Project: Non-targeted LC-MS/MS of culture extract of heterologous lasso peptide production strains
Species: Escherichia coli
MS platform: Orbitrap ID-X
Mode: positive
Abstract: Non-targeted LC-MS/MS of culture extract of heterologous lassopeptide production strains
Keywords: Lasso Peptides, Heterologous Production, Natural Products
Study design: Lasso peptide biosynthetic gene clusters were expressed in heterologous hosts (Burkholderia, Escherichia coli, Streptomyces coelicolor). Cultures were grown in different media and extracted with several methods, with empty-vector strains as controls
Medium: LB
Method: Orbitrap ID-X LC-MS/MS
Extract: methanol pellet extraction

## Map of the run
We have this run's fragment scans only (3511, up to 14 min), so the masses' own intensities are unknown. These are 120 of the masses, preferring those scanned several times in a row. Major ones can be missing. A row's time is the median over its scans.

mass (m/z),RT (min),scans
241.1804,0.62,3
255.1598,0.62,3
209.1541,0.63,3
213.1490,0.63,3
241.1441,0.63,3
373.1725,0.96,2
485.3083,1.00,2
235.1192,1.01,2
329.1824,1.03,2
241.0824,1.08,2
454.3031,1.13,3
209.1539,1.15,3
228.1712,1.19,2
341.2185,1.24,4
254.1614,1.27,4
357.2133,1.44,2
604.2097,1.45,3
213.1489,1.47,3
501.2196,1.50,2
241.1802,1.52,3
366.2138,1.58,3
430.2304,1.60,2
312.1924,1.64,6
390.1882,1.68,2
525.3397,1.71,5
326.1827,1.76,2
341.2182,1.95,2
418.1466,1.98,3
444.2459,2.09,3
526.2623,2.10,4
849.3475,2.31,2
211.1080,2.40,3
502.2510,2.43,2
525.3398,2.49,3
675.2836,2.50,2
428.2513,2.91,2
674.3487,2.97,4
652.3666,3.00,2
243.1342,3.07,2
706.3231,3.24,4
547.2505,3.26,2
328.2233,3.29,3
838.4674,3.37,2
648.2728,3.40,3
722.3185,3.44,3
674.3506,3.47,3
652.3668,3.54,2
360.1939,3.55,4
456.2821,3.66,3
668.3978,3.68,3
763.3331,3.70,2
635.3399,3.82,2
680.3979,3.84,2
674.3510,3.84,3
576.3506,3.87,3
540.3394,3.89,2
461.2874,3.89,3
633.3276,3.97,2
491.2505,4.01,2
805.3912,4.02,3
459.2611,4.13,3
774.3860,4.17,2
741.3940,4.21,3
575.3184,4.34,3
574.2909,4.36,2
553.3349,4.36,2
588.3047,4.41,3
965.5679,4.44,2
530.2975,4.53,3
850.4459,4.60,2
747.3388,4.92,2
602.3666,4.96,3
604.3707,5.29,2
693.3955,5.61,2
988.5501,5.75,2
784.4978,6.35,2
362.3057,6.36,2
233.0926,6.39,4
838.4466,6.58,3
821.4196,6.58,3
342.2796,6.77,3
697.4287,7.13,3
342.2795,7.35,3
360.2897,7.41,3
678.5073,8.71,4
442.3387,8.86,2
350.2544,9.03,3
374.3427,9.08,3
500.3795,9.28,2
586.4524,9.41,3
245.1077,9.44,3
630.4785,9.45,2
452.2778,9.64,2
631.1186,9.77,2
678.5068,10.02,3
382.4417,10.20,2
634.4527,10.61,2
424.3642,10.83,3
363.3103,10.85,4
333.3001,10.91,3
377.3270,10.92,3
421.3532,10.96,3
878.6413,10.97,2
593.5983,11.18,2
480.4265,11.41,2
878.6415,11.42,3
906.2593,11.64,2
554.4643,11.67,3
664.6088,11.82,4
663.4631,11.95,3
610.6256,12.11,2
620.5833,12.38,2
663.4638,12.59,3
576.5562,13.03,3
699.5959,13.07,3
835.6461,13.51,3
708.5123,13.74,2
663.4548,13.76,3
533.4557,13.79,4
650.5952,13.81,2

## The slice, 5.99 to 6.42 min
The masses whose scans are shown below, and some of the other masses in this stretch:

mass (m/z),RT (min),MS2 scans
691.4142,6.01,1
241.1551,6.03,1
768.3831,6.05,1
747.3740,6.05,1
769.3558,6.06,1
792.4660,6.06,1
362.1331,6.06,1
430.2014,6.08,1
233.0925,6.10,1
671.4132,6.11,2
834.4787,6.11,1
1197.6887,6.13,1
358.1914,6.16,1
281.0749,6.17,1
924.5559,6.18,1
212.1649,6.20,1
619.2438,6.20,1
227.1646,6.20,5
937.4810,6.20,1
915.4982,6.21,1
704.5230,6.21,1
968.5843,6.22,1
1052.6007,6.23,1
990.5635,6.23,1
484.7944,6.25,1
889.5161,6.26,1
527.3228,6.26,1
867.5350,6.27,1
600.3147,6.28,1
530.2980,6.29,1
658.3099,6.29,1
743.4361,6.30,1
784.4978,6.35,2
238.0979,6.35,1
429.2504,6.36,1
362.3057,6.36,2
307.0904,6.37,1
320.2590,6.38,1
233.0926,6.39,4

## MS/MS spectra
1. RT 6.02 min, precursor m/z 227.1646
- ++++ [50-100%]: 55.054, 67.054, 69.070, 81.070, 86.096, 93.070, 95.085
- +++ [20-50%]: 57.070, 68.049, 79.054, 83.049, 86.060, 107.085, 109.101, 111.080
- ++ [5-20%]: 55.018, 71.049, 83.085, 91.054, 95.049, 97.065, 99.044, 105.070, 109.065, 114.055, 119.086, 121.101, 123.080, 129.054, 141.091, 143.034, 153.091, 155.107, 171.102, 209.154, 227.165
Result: Precursor loses H2O to 209.154, C4H8 to 171.102. Low-mass fragments fit 171.102 C9H15O3+, 155.107 C9H15O2+, 141.091 C8H13O2+, 129.054 C6H9O3+, 123.080 C8H11O+, 121.101 C9H13+, 111.080 C7H11O+, 109.101 C8H13+, 109.065 C7H9O+, 107.085 C8H11+, 99.044 C5H7O2+, 97.065 C6H9O+, 95.085 C7H11+, 95.049 C6H7O+, 93.070 C7H9+, 83.085 C6H11+, 83.049 C5H7O+, 81.070 C6H9+, 79.054 C6H7+, 71.049 C4H7O+, 69.070 C5H9+, 67.054 C5H7+, 57.070 C4H9+, 55.054 C4H7+, 55.018 C3H3O+. Formula: undetermined. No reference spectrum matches.

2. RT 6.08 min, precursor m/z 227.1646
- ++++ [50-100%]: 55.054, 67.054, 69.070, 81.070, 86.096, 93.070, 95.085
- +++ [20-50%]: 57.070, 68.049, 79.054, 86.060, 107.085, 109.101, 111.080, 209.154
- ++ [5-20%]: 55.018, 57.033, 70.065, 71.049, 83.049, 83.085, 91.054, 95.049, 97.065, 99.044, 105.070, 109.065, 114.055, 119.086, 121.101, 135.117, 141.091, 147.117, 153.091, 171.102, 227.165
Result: Precursor loses H2O to 209.154, C4H8 to 171.102. Low-mass fragments fit 171.102 C9H15O3+, 141.091 C8H13O2+, 135.117 C10H15+, 121.101 C9H13+, 111.080 C7H11O+, 109.101 C8H13+, 109.065 C7H9O+, 107.085 C8H11+, 99.044 C5H7O2+, 97.065 C6H9O+, 95.085 C7H11+, 95.049 C6H7O+, 93.070 C7H9+, 83.085 C6H11+, 83.049 C5H7O+, 81.070 C6H9+, 79.054 C6H7+, 71.049 C4H7O+, 69.070 C5H9+, 67.054 C5H7+, 57.070 C4H9+, 57.033 C3H5O+, 55.054 C4H7+, 55.018 C3H3O+. Formula: undetermined. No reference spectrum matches.

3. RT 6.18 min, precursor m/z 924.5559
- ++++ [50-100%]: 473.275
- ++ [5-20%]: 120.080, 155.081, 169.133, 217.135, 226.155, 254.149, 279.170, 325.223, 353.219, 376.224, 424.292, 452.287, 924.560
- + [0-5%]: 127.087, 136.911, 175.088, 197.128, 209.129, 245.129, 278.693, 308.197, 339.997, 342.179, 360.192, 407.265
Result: Tentative composition C47H74N9O10+.
Peak formulas, by exact mass: m/z 924.560 C47H74N9O10+ (precursor); m/z 308.197 C16H26N3O3+; m/z 279.170 C15H23N2O3+; m/z 254.149 C12H20N3O3+; m/z 226.155 C11H20N3O2+; m/z 197.128 C10H17N2O2+; m/z 169.133 C9H17N2O+; m/z 155.081 C7H11N2O2+; m/z 127.087 C6H11N2O+; m/z 120.080 C8H10N+

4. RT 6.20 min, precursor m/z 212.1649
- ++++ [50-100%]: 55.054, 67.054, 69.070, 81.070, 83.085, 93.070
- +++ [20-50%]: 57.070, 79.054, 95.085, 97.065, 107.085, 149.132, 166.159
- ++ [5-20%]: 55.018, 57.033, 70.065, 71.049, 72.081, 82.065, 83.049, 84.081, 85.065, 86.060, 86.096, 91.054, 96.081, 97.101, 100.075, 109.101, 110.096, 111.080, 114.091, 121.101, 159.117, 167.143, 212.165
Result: Ion formula C12H22NO2+; adduct and structure open.
Candidates, with the chance of each: 12-amino-12-oxododecanoic acid, NC(=O)CCCCCCCCCCC(=O)O as [M+H-H2O]+ (in silico): 0.06; azacyclotridecane-2,13-dione, O=C1CCCCCCCCCCC(=O)N1 as [M+H]+: 0.06; something else: 0.88
Peak formulas, by exact mass: m/z 212.165 C12H22NO2+ (precursor); m/z 167.143 C11H19O+ loss of CH3NO; m/z 166.159 C11H20N+ loss of CH2O2; m/z 159.117 C12H15+ loss of 2 H2O + NH3; m/z 149.132 C11H17+ loss of CH5NO2; m/z 121.101 C9H13+ loss of C3H9NO2; m/z 114.091 C6H12NO+ loss of C6H10O; m/z 111.080 C7H11O+ loss of C5H11NO; m/z 110.096 C7H12N+ loss of C5H10O2; m/z 109.101 C8H13+ loss of C4H9NO2; m/z 107.085 C8H11+ loss of C4H11NO2; m/z 100.075 C5H10NO+ loss of C7H12O; m/z 97.101 C7H13+ loss of C5H9NO2; m/z 97.065 C6H9O+ loss of C6H13NO; m/z 96.081 C6H10N+ loss of C6H12O2; m/z 95.085 C7H11+ loss of C5H11NO2; m/z 93.070 C7H9+ loss of C5H13NO2; m/z 91.054 C7H7+; m/z 86.096 C5H12N+ loss of C7H10O2; m/z 86.060 C4H8NO+ loss of C8H14O; m/z 85.065 C5H9O+ loss of C7H13NO; m/z 84.081 C5H10N+ loss of C7H12O2; m/z 83.085 C6H11+ loss of C6H11NO2; m/z 83.049 C5H7O+ loss of C7H15NO; m/z 82.065 C5H8N+ loss of C7H14O2; m/z 81.070 C6H9+ loss of C6H13NO2; m/z 79.054 C6H7+ loss of C6H15NO2; m/z 72.081 C4H10N+ loss of C8H12O2; m/z 71.049 C4H7O+ loss of C8H15NO; m/z 70.065 C4H8N+ loss of C8H14O2; m/z 69.070 C5H9+ loss of C7H13NO2; m/z 67.054 C5H7+ loss of C7H15NO2; m/z 57.070 C4H9+ loss of C8H13NO2; m/z 57.033 C3H5O+ loss of C9H17NO; m/z 55.054 C4H7+ loss of C8H15NO2; m/z 55.018 C3H3O+ loss of C9H19NO

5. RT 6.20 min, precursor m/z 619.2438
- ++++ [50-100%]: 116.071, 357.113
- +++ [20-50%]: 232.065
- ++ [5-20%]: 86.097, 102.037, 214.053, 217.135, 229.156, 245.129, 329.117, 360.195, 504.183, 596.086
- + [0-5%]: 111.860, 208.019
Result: Tentative composition C29H39N4O9S+.
Peak formulas, by exact mass: m/z 357.113 C15H21N2O6S+; m/z 214.053 C9H12NO3S+; m/z 208.019 C4H6N3O7+; m/z 116.071 C5H10NO2+; m/z 102.037 C4H8NS+; m/z 86.097 C5H12N+

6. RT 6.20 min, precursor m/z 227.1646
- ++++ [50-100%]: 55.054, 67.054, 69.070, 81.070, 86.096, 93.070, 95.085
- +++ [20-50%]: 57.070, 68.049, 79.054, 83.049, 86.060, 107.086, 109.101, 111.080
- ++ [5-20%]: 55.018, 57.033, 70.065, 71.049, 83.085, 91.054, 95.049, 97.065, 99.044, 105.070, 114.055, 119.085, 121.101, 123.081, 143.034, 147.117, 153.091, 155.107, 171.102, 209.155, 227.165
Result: Precursor loses H2O to 209.155, C4H8 to 171.102. Low-mass fragments fit 171.102 C9H15O3+, 155.107 C9H15O2+, 153.091 C9H13O2+, 123.081 C8H11O+, 121.101 C9H13+, 111.080 C7H11O+, 109.101 C8H13+, 107.086 C8H11+, 99.044 C5H7O2+, 97.065 C6H9O+, 95.085 C7H11+, 95.049 C6H7O+, 93.070 C7H9+, 83.085 C6H11+, 83.049 C5H7O+, 81.070 C6H9+, 79.054 C6H7+, 71.049 C4H7O+, 69.070 C5H9+, 67.054 C5H7+, 57.070 C4H9+, 57.033 C3H5O+, 55.054 C4H7+, 55.018 C3H3O+. Formula: undetermined. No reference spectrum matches.

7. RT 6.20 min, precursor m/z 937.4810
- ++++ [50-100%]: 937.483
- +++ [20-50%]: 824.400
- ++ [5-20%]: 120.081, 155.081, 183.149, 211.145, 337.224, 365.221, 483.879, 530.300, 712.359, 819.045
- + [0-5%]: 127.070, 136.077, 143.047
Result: Tentative composition C48H66N8NaO10+. Another ion of the same compound would help confirm this.
Peak formulas, by exact mass: m/z 937.483 C48H66N8NaO10+ (precursor); m/z 183.149 C10H19N2O+; m/z 155.081 C7H11N2O2+; m/z 143.047 C8H8NaO+; m/z 120.081 C8H10N+

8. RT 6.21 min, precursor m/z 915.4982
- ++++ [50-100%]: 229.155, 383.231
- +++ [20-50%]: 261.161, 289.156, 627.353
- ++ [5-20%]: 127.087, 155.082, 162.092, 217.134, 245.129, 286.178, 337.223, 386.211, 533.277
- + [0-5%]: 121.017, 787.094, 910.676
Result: C48H67N8O10+; most likely C48H66N8O10 as [M+H]+. No structure assigned.
Peak formulas, by exact mass: m/z 386.211 C26H28NO2+; m/z 286.178 C14H20N7+; m/z 261.161 C15H21N2O2+; m/z 229.155 C11H21N2O3+; m/z 217.134 C13H17N2O+; m/z 162.092 C10H12NO+; m/z 155.082 C7H11N2O2+; m/z 127.087 C6H11N2O+

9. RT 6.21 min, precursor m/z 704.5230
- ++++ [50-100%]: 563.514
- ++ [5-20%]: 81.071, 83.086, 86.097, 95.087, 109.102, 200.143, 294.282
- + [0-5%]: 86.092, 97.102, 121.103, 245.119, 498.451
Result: C38H75NO8P+; most likely C38H74NO8P as [M+H]+. No structure assigned. Likely class: Glycerophospholipids.
Candidates for C38H74NO8P [M+H]+, with the chance of each: CCCCCCCCCCCCCCCC(=O)OCC(COP(=O)(O)OCCN)OC(=O)CCCCCCCC1CC1CCCCCC: 0.11; CCCCCCCCCCCCCCCC(=O)OC(COC(=O)CCCCCCCC1CC1CCCCCC)COP(=O)(O)OCCN: 0.05; something else: 0.84
Peak formulas, by exact mass: m/z 563.514 C33H72O4P+ loss of C5H3NO4; m/z 498.451 C30H60NO4+; m/z 200.143 C14H18N+; m/z 86.097 C5H12N+; m/z 83.086 C6H11+

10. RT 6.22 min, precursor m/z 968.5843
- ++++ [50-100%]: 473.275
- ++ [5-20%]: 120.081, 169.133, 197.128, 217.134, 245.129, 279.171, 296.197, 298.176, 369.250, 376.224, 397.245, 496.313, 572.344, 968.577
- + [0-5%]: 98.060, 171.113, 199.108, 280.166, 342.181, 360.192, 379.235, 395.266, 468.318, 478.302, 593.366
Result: Tentatively CC(C)CC(NC(=O)C(Cc1ccccc1)NC(=O)C1CCCN1C(=O)C1CCCN1C(=O)C(NC(=O)C(NC(=O)C(NC(=O)C1CCCN1C(=O)C(N)C(C)O)C(C)C)C(C)C)C(C)C)C(=O)O or a related isomer (C49H77N9O11, [M+H]+). Likely class: Polypeptides.
Candidates for C49H77N9O11 [M+H]+, with the chance of each: CC(C)CC(NC(=O)C(Cc1ccccc1)NC(=O)C1CCCN1C(=O)C1CCCN1C(=O)C(NC(=O)C(NC(=O)C(NC(=O)C1CCCN1C(=O)C(N)C(C)O)C(C)C)C(C)C)C(C)C)C(=O)O: 0.29; something else: 0.71
Peak formulas, by exact mass: m/z 968.577 C49H78N9O11+ (precursor); m/z 296.197 C15H26N3O3+; m/z 280.166 C14H22N3O3+; m/z 279.171 C15H23N2O3+; m/z 245.129 C14H17N2O2+; m/z 217.134 C13H17N2O+; m/z 199.108 C9H15N2O3+; m/z 197.128 C10H17N2O2+; m/z 169.133 C9H17N2O+; m/z 120.081 C8H10N+

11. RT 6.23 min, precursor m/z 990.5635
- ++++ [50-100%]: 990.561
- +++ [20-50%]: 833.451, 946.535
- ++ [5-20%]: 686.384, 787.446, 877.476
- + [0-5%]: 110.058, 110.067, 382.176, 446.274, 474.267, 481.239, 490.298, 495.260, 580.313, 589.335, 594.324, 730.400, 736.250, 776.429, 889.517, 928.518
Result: Comes out with scan 10, and the two masses fit one molecule, C49H77N9O11, as [M+H]+ there and [M+Na]+ here. Tentatively CC(C)CC(NC(=O)C(Cc1ccccc1)NC(=O)C1CCCN1C(=O)C1CCCN1C(=O)C(NC(=O)C(NC(=O)C(NC(=O)C1CCCN1C(=O)C(N)C(C)O)C(C)C)C(C)C)C(C)C)C(=O)O or a related isomer (C49H77N9O11, [M+Na]+). Likely class: Polypeptides.
Candidates for C49H77N9O11 [M+Na]+, with the chance of each: CC(C)CC(NC(=O)C(Cc1ccccc1)NC(=O)C1CCCN1C(=O)C1CCCN1C(=O)C(NC(=O)C(NC(=O)C(NC(=O)C1CCCN1C(=O)C(N)C(C)O)C(C)C)C(C)C)C(C)C)C(=O)O: 0.19; something else: 0.81
Peak formulas, by exact mass: m/z 990.561 C49H77N9NaO11+ (precursor); m/z 877.476 C43H66N8NaO10+ loss of C6H11NO; m/z 833.451 C41H62N8NaO9+ loss of C8H15NO2; m/z 110.058 C4H9NNaO+

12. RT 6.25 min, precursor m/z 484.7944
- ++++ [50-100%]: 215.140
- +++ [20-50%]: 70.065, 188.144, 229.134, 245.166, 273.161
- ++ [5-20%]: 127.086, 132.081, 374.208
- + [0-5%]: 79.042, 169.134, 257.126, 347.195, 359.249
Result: Low-mass fragments fit 132.081 C9H10N+, 127.086 C6H11N2O+, 70.065 C4H8N+. Possible markers: 70.065 (proline immonium). Formula: undetermined. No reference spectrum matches.

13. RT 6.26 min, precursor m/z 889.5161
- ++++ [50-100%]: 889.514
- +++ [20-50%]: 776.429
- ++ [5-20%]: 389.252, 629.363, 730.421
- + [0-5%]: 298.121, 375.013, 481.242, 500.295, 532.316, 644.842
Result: C45H70N8NaO9+; most likely C45H70N8O9 as [M+Na]+. No structure assigned. Another ion of the same compound would help confirm this.
Peak formulas, by exact mass: m/z 889.514 C45H70N8NaO9+ (precursor); m/z 776.429 C39H59N7NaO8+ loss of C6H11NO

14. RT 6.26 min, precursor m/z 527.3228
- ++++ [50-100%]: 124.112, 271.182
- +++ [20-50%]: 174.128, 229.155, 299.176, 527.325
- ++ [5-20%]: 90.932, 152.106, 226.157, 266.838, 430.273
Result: Tentative composition C29H43N4O5+.
Peak formulas, by exact mass: m/z 527.325 C29H43N4O5+ (precursor); m/z 430.273 C27H34N4O+•; m/z 299.176 C18H23N2O2+; m/z 229.155 C11H21N2O3+; m/z 174.128 C12H16N+; m/z 124.112 C8H14N+

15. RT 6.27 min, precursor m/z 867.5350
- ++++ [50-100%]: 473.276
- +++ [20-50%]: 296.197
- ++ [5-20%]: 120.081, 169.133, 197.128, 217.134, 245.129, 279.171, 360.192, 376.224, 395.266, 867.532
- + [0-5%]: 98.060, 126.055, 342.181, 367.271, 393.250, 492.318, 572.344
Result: Comes out with scan 13, and together they fit one molecule, C45H70N8O9, as [M+Na]+ there and [M+H]+ here. The ion is then C45H71N8O9+.
Peak formulas, by exact mass: m/z 867.532 C45H71N8O9+ (precursor); m/z 572.344 C30H46N5O6+; m/z 296.197 C15H26N3O3+; m/z 279.171 C15H23N2O3+; m/z 245.129 C14H17N2O2+; m/z 217.134 C13H17N2O+; m/z 197.128 C10H17N2O2+; m/z 169.133 C9H17N2O+; m/z 120.081 C8H10N+

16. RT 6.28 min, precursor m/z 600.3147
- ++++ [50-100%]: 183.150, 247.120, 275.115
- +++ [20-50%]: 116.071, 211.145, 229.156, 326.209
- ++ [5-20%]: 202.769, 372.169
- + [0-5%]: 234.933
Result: Tentative composition C29H42N7O7+.
Peak formulas, by exact mass: m/z 372.169 C20H24N2O5+•; m/z 326.209 C17H24N7+; m/z 211.145 C11H19N2O2+; m/z 183.150 C10H19N2O+; m/z 116.071 C5H10NO2+

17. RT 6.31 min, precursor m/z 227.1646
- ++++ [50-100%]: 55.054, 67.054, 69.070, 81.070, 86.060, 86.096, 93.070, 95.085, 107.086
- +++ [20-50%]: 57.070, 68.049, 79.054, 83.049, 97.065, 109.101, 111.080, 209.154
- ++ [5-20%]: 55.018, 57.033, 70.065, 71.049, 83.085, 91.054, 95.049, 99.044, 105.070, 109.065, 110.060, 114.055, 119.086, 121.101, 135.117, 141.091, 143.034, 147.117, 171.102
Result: Precursor loses H2O to 209.154, C4H8 to 171.102. Low-mass fragments fit 171.102 C9H15O3+, 141.091 C8H13O2+, 135.117 C10H15+, 121.101 C9H13+, 111.080 C7H11O+, 109.101 C8H13+, 109.065 C7H9O+, 107.086 C8H11+, 99.044 C5H7O2+, 97.065 C6H9O+, 95.085 C7H11+, 95.049 C6H7O+, 93.070 C7H9+, 83.085 C6H11+, 83.049 C5H7O+, 81.070 C6H9+, 79.054 C6H7+, 71.049 C4H7O+, 69.070 C5H9+, 67.054 C5H7+, 57.070 C4H9+, 57.033 C3H5O+, 55.054 C4H7+, 55.018 C3H3O+. Formula: undetermined. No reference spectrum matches.

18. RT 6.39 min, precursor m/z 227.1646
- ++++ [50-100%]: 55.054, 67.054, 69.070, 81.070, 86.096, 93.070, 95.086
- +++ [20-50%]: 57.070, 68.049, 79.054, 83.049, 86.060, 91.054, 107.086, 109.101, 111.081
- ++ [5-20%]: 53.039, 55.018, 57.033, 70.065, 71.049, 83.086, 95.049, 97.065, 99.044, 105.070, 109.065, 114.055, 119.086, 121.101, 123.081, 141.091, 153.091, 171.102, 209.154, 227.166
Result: Precursor loses H2O to 209.154, C4H8 to 171.102. Low-mass fragments fit 171.102 C9H15O3+, 153.091 C9H13O2+, 141.091 C8H13O2+, 123.081 C8H11O+, 121.101 C9H13+, 111.081 C7H11O+, 109.101 C8H13+, 109.065 C7H9O+, 107.086 C8H11+, 99.044 C5H7O2+, 97.065 C6H9O+, 95.086 C7H11+, 95.049 C6H7O+, 93.070 C7H9+, 83.086 C6H11+, 83.049 C5H7O+, 81.070 C6H9+, 79.054 C6H7+, 71.049 C4H7O+, 69.070 C5H9+, 67.054 C5H7+, 57.070 C4H9+, 57.033 C3H5O+, 55.054 C4H7+, 55.018 C3H3O+, 53.039 C4H5+. Formula: undetermined. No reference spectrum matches.

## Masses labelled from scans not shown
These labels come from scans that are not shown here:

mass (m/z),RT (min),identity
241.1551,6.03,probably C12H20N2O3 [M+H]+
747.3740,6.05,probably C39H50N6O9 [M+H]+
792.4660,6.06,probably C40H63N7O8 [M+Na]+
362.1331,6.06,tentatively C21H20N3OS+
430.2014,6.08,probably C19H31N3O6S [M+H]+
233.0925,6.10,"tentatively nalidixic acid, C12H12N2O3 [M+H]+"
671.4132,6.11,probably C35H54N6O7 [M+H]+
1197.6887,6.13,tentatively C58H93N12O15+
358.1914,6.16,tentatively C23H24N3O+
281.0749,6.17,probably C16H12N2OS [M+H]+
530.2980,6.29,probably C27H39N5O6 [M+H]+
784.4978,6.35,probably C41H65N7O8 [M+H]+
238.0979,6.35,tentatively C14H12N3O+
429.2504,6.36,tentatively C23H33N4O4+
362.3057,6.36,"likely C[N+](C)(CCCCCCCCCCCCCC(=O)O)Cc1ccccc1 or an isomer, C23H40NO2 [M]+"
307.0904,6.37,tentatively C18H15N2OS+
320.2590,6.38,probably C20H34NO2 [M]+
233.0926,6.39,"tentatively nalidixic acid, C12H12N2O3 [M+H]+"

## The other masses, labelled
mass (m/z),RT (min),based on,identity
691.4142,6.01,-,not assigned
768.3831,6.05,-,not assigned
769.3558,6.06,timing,probably [M+Na]+ of the molecule that gives 747.3740 (C39H50N6O9)
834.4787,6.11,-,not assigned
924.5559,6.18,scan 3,tentatively C47H74N9O10+
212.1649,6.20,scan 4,C12H22NO2+
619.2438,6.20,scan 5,tentatively C29H39N4O9S+
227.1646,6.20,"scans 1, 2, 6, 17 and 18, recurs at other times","not assigned (perhaps background, or a peak's tail)"
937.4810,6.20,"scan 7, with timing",probably [M+Na]+ of the molecule that gives 915.4982 (C48H66N8O10)
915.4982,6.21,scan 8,probably C48H66N8O10 [M+H]+
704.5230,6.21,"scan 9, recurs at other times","probably C38H74NO8P [M+H]+ (perhaps background, or a peak's tail)"
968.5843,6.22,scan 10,"tentatively CC(C)CC(NC(=O)C(Cc1ccccc1)NC(=O)C1CCCN1C(=O)C1CCCN1C(=O)C(NC(=O)C(NC(=O)C(NC(=O)C1CCCN1C(=O)C(N)C(C)O)C(C)C)C(C)C)C(C)C)C(=O)O or an isomer, C49H77N9O11 [M+H]+"
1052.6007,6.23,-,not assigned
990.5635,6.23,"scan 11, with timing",probably [M+Na]+ of the molecule that gives 968.5843 (C49H77N9O11)
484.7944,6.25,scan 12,not assigned
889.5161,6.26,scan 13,probably C45H70N8O9 [M+Na]+
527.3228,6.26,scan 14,tentatively C29H43N4O5+
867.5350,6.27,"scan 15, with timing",probably [M+H]+ of the molecule that gives 889.5161 (C45H70N8O9)
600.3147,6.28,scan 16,tentatively C29H42N7O7+
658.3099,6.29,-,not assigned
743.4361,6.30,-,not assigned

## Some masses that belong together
- At 6.05 min, 2 masses probably come from one molecule, C39H50N6O9: 747.3740 [M+H]+ and 769.3558 [M+Na]+.
- At 6.21 min, 2 masses probably come from one molecule, C48H66N8O10: 915.4982 [M+H]+ and 937.4810 [M+Na]+.
- At 6.22 min, 2 masses probably come from one molecule, tentatively CC(C)CC(NC(=O)C(Cc1ccccc1)NC(=O)C1CCCN1C(=O)C1CCCN1C(=O)C(NC(=O)C(NC(=O)C(NC(=O)C1CCCN1C(=O)C(N)C(C)O)C(C)C)C(C)C)C(C)C)C(=O)O or an isomer (C49H77N9O11): 968.5843 [M+H]+ and 990.5635 [M+Na]+.
- At 6.26 min, 2 masses probably come from one molecule, C45H70N8O9: 889.5161 [M+Na]+ and 867.5350 [M+H]+.